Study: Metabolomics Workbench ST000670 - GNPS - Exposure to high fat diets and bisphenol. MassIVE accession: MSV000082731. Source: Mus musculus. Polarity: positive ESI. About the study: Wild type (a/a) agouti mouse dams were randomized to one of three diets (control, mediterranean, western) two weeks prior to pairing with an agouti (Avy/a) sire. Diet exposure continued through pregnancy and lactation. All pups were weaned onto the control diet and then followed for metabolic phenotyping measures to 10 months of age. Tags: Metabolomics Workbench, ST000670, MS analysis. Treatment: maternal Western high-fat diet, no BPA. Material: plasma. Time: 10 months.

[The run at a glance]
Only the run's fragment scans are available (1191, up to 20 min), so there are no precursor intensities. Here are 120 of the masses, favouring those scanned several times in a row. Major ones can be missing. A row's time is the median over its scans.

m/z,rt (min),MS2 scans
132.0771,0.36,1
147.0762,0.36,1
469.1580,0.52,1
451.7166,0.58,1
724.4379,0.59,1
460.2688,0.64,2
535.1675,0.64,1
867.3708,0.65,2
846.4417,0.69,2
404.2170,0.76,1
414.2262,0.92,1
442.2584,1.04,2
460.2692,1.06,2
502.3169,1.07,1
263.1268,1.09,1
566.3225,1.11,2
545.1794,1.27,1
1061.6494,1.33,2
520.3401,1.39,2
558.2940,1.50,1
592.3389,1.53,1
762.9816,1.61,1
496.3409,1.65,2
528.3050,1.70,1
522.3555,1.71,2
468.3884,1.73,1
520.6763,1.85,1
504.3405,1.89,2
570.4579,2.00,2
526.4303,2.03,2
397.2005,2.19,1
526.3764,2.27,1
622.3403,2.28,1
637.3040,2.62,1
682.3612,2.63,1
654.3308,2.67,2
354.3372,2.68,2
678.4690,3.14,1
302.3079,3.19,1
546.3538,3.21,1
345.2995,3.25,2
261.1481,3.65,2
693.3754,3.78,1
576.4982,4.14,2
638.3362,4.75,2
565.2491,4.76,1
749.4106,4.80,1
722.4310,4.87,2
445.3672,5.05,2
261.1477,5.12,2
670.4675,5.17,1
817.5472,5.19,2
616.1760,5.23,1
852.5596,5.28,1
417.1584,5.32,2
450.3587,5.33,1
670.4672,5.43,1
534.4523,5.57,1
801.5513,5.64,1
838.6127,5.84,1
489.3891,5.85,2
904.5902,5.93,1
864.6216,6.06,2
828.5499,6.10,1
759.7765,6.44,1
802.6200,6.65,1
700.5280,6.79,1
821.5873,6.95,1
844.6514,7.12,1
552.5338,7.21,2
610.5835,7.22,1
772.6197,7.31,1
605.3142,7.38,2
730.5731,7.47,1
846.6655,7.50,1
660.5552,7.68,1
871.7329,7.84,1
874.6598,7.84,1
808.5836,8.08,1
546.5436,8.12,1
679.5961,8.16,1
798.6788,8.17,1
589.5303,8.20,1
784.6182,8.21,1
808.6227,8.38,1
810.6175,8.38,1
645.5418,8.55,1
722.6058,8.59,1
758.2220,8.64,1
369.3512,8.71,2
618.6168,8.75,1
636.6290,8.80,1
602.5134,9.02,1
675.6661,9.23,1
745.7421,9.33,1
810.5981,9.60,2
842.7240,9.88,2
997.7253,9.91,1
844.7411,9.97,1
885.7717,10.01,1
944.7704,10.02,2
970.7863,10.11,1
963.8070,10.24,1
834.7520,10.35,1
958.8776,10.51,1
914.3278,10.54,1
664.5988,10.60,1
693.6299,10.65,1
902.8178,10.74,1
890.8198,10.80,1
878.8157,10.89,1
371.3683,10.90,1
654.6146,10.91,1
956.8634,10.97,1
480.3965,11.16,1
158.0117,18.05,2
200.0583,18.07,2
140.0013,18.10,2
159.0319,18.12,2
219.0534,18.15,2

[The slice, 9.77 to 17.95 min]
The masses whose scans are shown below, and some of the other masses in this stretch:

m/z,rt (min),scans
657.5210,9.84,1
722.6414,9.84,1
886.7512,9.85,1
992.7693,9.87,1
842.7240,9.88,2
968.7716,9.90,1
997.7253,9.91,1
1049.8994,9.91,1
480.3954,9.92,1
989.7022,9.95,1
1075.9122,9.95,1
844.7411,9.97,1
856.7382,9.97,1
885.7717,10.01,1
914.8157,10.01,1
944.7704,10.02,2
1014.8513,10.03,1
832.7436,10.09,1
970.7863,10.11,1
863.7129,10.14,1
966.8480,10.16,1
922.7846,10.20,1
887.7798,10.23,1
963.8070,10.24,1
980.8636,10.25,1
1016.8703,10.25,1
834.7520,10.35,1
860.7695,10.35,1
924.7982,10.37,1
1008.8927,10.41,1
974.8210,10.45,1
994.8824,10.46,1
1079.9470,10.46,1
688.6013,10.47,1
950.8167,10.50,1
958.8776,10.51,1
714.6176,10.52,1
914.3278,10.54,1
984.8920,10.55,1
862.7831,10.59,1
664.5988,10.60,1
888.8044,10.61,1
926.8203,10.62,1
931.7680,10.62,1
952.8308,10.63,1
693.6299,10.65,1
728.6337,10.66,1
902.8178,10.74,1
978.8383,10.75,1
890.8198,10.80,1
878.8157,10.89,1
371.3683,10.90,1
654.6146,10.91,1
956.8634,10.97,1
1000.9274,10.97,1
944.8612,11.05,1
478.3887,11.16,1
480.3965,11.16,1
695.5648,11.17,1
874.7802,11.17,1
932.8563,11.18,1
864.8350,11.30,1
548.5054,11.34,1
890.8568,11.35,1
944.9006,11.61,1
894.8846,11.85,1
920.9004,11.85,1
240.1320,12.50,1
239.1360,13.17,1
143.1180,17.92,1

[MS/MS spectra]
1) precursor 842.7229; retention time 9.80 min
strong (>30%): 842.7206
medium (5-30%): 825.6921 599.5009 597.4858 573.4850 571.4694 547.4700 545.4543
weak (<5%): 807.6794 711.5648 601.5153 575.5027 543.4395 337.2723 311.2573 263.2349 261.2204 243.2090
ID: triacylglycerol; TG 50:5; C53H92O6; [M+NH4]+.
Assigned peaks: 243.2090: C18H27+; 261.2204: C18H29O+; 337.2723: C21H37O3+; 543.4395: C35H59O4+; 545.4543: C35H61O4+; 547.4700: C35H63O4+; 571.4694: C37H63O4+; 573.4850: C37H65O4+; 597.4858: C39H65O4+; 599.5009: C39H67O4+; 601.5153: C39H69O4+; 807.6794: C53H91O5+ (H2O + NH3 lost); 825.6921: C53H93O6+ (NH3 lost); 842.7206: precursor

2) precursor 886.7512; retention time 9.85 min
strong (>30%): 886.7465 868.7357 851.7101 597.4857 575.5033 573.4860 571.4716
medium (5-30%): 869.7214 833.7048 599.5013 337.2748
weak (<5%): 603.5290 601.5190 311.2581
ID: The ion is C55H100NO7+.
Assigned peaks: 311.2581: C19H35O3+; 337.2748: C21H37O3+; 571.4716: C37H63O4+; 573.4860: C37H65O4+; 575.5033: C37H67O4+; 597.4857: C39H65O4+; 599.5013: C39H67O4+; 601.5190: C39H69O4+; 833.7048: C55H93O5+ (2 H2O + NH3 lost); 851.7101: C55H95O6+ (H2O + NH3 lost); 868.7357: C55H98NO6+ (H2O lost); 869.7214: C55H97O7+ (NH3 lost); 886.7465: precursor

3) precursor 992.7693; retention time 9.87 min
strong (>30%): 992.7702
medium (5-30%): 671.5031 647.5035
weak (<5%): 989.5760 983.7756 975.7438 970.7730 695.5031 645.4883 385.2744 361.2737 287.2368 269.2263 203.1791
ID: [M+NH4]+ of TG 62:14, C65H98O6 (rule-based lipid annotation).
Assigned peaks: 203.1791: C15H23+; 269.2263: C20H29+; 287.2368: C20H31O+; 361.2737: C23H37O3+; 385.2744: C25H37O3+; 645.4883: C43H65O4+; 647.5035: C43H67O4+; 671.5031: C45H67O4+; 695.5031: C47H67O4+; 975.7438: C65H99O6+ (NH3 lost); 992.7702: precursor

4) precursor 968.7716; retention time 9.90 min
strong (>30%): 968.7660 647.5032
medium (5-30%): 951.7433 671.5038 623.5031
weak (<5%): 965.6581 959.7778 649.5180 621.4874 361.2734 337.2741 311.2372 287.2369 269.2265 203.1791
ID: triacylglycerol; TG 60:12; C63H98O6; [M+NH4]+.
Assigned peaks: 203.1791: C15H23+; 269.2265: C20H29+; 287.2369: C20H31O+; 337.2741: C21H37O3+; 621.4874: C41H65O4+; 623.5031: C41H67O4+; 647.5032: C43H67O4+; 649.5180: C43H69O4+; 671.5038: C45H67O4+; 951.7433: C63H99O6+ (NH3 lost); 968.7660: precursor

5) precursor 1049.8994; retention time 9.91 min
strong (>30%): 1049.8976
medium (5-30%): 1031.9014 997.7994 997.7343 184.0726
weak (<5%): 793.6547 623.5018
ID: Ion formula probably C63H122N2O7P+.

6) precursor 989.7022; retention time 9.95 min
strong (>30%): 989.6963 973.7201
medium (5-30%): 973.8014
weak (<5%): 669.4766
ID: Elutes with scan 4, and the two masses fit one molecule, C63H98O6, as [M+NH4]+ there and [M+K]+ here. The ion is then C63H98KO6+.

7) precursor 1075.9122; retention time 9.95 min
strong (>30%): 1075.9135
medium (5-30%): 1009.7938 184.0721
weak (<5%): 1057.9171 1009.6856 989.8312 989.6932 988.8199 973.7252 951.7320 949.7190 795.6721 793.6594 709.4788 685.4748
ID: Ion formula probably C65H124N2O7P+.

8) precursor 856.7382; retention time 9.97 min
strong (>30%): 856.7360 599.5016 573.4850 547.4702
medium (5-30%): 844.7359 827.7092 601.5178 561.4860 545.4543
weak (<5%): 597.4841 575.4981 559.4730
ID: Level 3: TG 51:5 | C54H94O6 | [M+NH4]+.
Assigned peaks: 545.4543: C35H61O4+; 547.4702: C35H63O4+; 559.4730: C36H63O4+; 561.4860: C36H65O4+; 573.4850: C37H65O4+; 599.5016: C39H67O4+; 601.5178: C39H69O4+; 827.7092: C53H95O6+ (CH3N lost); 856.7360: precursor

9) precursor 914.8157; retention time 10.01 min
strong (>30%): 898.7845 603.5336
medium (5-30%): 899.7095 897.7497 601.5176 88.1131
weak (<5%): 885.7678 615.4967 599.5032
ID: The ion is C58H108NO6+.
Assigned peaks: 601.5176: C39H69O4+; 603.5336: C39H71O4+; 898.7845: C57H104NO6+ (CH4 lost)

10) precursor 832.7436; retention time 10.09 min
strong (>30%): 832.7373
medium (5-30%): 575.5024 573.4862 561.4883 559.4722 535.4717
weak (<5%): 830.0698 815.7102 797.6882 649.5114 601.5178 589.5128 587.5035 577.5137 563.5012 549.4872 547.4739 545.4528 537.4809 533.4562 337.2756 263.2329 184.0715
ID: Ion formula probably C52H98NO6+.
Assigned peaks: 533.4562: C34H61O4+; 535.4717: C34H63O4+; 547.4739: C35H63O4+; 549.4872: C35H65O4+; 559.4722: C36H63O4+; 561.4883: C36H65O4+; 563.5012: C36H67O4+; 573.4862: C37H65O4+; 575.5024: C37H67O4+; 587.5035: C38H67O4+; 601.5178: C39H69O4+; 815.7102: C52H95O6+ (NH3 lost); 832.7373: precursor

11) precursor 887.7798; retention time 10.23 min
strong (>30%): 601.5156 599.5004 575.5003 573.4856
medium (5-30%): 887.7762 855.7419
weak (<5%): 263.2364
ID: The ion is C55H103N2O6+. Another ion of the same compound would help confirm this.
Assigned peaks: 263.2364: C18H31O+; 887.7762: precursor

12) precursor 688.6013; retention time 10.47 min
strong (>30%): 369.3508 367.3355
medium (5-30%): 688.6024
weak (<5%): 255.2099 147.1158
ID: cholesteryl ester; CE 20:5; C47H74O2; [M+NH4]+.
Assigned peaks: 255.2099: C19H27+; 367.3355: C27H43+; 369.3508: C27H45+; 688.6024: precursor

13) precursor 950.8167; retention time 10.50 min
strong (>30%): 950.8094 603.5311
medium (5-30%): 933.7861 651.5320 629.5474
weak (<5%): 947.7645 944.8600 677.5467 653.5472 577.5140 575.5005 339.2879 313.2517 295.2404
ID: [M+NH4]+ of TG 58:7, C61H104O6 (rule-based lipid annotation).
Assigned peaks: 313.2517: C22H33O+; 339.2879: C21H39O3+; 575.5005: C37H67O4+; 603.5311: C39H71O4+; 629.5474: C41H73O4+; 651.5320: C43H71O4+; 653.5472: C43H73O4+; 677.5467: C45H73O4+; 933.7861: C61H105O6+ (NH3 lost); 950.8094: precursor

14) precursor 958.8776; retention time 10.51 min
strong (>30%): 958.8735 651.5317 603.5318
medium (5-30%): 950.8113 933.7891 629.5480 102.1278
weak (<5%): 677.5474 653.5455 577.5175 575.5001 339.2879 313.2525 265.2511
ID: The ion is C61H116NO6+. Class: Glycerolipids.
Assigned peaks: 339.2879: C21H39O3+; 575.5001: C37H67O4+; 603.5318: C39H71O4+; 629.5480: C41H73O4+; 958.8735: precursor

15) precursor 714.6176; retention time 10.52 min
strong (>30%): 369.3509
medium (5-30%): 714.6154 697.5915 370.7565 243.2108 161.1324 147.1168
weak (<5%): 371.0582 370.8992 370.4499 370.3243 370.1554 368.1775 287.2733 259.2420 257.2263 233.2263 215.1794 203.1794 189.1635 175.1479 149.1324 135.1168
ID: Fragments are those of a cholesteryl ester. Mass fits CE 22:6, C49H76O2, as [M+NH4]+.
Assigned peaks: 135.1168: C10H15+; 147.1168: C11H15+; 161.1324: C12H17+; 175.1479: C13H19+; 233.2263: C17H29+; 243.2108: C18H27+; 257.2263: C19H29+; 259.2420: C19H31+; 287.2733: C21H35+; 369.3509: C27H45+; 697.5915: C49H77O2+ (NH3 lost); 714.6154: precursor

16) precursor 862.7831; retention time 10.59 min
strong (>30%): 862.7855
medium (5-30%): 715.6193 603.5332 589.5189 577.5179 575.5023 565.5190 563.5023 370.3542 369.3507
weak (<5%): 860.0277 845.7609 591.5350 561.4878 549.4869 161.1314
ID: triacylglycerol; TG 51:2; C54H100O6; [M+NH4]+.
Assigned peaks: 369.3507: C27H45+; 561.4878: C36H65O4+; 563.5023: C36H67O4+; 565.5190: C36H69O4+; 575.5023: C37H67O4+; 577.5179: C37H69O4+; 589.5189: C38H69O4+; 591.5350: C38H71O4+; 603.5332: C39H71O4+; 845.7609: C54H101O6+ (NH3 lost); 862.7855: precursor

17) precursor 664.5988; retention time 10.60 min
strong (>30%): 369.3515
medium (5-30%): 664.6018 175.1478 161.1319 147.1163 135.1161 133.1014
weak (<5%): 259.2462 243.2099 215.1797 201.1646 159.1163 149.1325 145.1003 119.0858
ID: Fragments are those of a cholesteryl ester. Mass fits CE 18:3, C45H74O2, as [M+NH4]+.
Assigned peaks: 133.1014: C10H13+; 135.1161: C10H15+; 147.1163: C11H15+; 161.1319: C12H17+; 175.1478: C13H19+; 215.1797: C16H23+; 243.2099: C18H27+; 369.3515: C27H45+; 664.6018: precursor

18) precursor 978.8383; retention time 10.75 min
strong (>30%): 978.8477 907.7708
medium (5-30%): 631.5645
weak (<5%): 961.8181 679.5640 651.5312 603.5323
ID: Ion formula probably C63H112NO6+.
Assigned peaks: 603.5323: C39H71O4+; 631.5645: C41H75O4+; 651.5312: C43H71O4+; 679.5640: C45H75O4+; 907.7708: C59H103O6+ (C4H9N lost); 961.8181: C63H109O6+ (NH3 lost); 978.8477: precursor

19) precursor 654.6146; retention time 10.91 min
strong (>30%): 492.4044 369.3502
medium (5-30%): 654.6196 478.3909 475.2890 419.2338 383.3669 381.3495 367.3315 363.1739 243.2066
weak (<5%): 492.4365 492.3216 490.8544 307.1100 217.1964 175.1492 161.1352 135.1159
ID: Level 3: CE 17:1 | C44H76O2 | [M+NH4]+. The chain is known only by its carbons and double bonds.
Assigned peaks: 175.1492: C13H19+; 369.3502: C27H45+; 381.3495: C28H45+; 383.3669: C28H47+; 654.6196: precursor

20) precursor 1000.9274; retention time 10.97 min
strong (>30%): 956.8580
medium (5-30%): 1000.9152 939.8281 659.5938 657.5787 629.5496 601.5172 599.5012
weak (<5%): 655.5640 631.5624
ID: The ion is C64H122NO6+.
Assigned peaks: 601.5172: C39H69O4+; 629.5496: C41H73O4+; 631.5624: C41H75O4+; 657.5787: C43H77O4+; 659.5938: C43H79O4+; 956.8580: C61H114NO6+ (C3H8 lost); 1000.9152: precursor

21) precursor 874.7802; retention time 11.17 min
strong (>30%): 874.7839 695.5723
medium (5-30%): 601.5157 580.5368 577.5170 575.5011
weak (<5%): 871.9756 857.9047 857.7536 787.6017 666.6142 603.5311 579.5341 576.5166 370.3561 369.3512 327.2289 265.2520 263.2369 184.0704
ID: [M+NH4]+ of TG 52:3, C55H100O6 (rule-based lipid annotation).
Assigned peaks: 263.2369: C18H31O+; 327.2289: C22H31O2+; 369.3512: C27H45+; 575.5011: C37H67O4+; 576.5166: C33H70NO6+; 577.5170: C37H69O4+; 601.5157: C39H69O4+; 603.5311: C39H71O4+; 857.7536: C55H101O6+ (NH3 lost); 874.7839: precursor

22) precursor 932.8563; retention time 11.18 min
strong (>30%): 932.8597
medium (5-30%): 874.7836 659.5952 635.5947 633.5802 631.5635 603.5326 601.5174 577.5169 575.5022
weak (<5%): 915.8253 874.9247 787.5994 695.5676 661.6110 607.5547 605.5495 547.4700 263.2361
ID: Ion formula probably C59H114NO6+. This scan alone may not settle the call.
Assigned peaks: 263.2361: C18H31O+; 575.5022: C37H67O4+; 577.5169: C37H69O4+; 603.5326: C39H71O4+; 605.5495: C39H73O4+; 631.5635: C41H75O4+; 633.5802: C41H77O4+; 635.5947: C41H79O4+; 659.5952: C43H79O4+; 661.6110: C43H81O4+; 874.7836: C55H104NO6+ (C4H10 lost); 932.8597: precursor

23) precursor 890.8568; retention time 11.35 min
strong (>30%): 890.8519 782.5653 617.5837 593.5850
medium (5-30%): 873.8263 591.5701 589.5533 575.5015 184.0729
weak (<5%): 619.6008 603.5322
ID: Ion formula probably C57H112NO5+.
Assigned peaks: 589.5533: C39H73O3+; 591.5701: C39H75O3+; 593.5850: C39H77O3+; 617.5837: C41H77O3+; 619.6008: C41H79O3+; 873.8263: C57H109O5+ (NH3 lost); 890.8519: precursor

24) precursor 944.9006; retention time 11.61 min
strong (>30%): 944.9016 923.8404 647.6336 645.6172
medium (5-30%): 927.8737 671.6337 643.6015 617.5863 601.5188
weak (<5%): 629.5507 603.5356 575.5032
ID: Ion formula probably C61H118NO5+.
Assigned peaks: 603.5356: C39H71O4+; 617.5863: C41H77O3+; 643.6015: C43H79O3+; 645.6172: C43H81O3+; 647.6336: C43H83O3+; 671.6337: C45H83O3+; 927.8737: C61H115O5+ (NH3 lost); 944.9016: precursor

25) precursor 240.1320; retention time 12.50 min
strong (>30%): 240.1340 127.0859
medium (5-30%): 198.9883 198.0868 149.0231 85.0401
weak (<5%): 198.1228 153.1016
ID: Ion formula probably C11H18N3O3+.
Assigned peaks: 85.0401: C3H5N2O+; 127.0859: C6H11N2O+; 198.0868: C8H12N3O3+ (C3H6 lost); 198.1228: C9H16N3O2+ (C2H2O lost); 240.1340: precursor

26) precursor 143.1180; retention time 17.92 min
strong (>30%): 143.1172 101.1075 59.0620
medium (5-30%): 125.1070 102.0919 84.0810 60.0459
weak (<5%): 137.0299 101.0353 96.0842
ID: The ion is C7H15N2O+.
Assigned peaks: 84.0810: C5H10N+ (C2H5NO lost); 101.1075: C5H13N2+ (C2H2O lost); 102.0919: C5H12NO+ (C2H3N lost); 125.1070: C7H13N2+ (H2O lost); 143.1172: precursor

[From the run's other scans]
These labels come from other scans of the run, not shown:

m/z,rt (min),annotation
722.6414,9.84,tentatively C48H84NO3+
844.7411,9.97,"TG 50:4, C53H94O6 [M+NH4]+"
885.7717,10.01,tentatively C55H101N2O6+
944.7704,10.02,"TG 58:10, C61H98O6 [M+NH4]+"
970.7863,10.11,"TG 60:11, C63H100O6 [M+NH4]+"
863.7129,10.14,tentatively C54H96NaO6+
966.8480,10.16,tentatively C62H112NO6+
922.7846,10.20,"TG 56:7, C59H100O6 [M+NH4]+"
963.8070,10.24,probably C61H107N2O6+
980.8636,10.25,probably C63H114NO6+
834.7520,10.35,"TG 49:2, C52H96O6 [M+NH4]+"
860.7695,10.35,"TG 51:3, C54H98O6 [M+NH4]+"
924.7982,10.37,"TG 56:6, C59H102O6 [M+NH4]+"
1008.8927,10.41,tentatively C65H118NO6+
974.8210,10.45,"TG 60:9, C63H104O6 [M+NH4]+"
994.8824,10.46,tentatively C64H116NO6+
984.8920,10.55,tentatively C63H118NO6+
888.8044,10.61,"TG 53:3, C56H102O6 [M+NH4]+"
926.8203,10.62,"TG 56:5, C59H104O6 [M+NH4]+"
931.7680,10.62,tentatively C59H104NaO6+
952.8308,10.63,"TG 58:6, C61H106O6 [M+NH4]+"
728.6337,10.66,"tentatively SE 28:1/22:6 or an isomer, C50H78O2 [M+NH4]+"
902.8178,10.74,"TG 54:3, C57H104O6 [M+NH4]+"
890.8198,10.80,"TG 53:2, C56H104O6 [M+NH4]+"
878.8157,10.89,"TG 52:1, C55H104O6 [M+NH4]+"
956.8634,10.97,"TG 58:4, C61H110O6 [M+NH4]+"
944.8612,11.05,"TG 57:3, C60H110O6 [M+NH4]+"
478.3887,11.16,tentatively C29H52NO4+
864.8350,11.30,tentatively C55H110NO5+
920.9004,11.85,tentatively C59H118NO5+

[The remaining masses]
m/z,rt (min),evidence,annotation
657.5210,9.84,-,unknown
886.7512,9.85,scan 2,C55H100NO7+
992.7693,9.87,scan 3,"TG 62:14, C65H98O6 [M+NH4]+"
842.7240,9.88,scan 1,"TG 50:5, C53H92O6 [M+NH4]+"
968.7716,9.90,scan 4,"TG 60:12, C63H98O6 [M+NH4]+"
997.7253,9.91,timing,probably [M+Na]+ of the molecule that gives 992.7693 (TG 62:14)
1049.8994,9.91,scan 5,tentatively C63H122N2O7P+
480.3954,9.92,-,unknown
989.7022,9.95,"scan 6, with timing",probably [M+K]+ of the molecule that gives 968.7716 (TG 60:12)
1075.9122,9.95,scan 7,tentatively C65H124N2O7P+
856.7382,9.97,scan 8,"TG 51:5, C54H94O6 [M+NH4]+"
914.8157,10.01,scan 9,C58H108NO6+
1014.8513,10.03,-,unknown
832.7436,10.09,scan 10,tentatively C52H98NO6+
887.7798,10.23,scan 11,probably C55H103N2O6+
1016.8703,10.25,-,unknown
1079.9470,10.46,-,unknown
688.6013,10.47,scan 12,"CE 20:5, C47H74O2 [M+NH4]+"
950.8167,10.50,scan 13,"TG 58:7, C61H104O6 [M+NH4]+"
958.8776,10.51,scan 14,C61H116NO6+
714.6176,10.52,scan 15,"CE 22:6, C49H76O2 [M+NH4]+"
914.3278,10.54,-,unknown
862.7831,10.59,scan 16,"TG 51:2, C54H100O6 [M+NH4]+"
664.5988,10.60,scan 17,"CE 18:3, C45H74O2 [M+NH4]+"
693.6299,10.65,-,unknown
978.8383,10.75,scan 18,tentatively C63H112NO6+
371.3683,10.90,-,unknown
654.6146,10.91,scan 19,"CE 17:1, C44H76O2 [M+NH4]+"
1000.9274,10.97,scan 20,C64H122NO6+
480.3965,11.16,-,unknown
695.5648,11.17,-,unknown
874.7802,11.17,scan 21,"TG 52:3, C55H100O6 [M+NH4]+"
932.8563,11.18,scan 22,tentatively C59H114NO6+
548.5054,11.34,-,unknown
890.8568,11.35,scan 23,tentatively C57H112NO5+
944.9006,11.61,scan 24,tentatively C61H118NO5+
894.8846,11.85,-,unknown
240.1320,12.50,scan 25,tentatively C11H18N3O3+
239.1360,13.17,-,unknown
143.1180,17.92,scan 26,C7H15N2O+

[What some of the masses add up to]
- At 9.87 min, 2 masses probably come from one molecule, TG 62:14 (C65H98O6): 992.7693 [M+NH4]+ and 997.7253 [M+Na]+.
- At 9.90 min, 2 masses probably come from one molecule, TG 60:12 (C63H98O6): 968.7716 [M+NH4]+ and 989.7022 [M+K]+.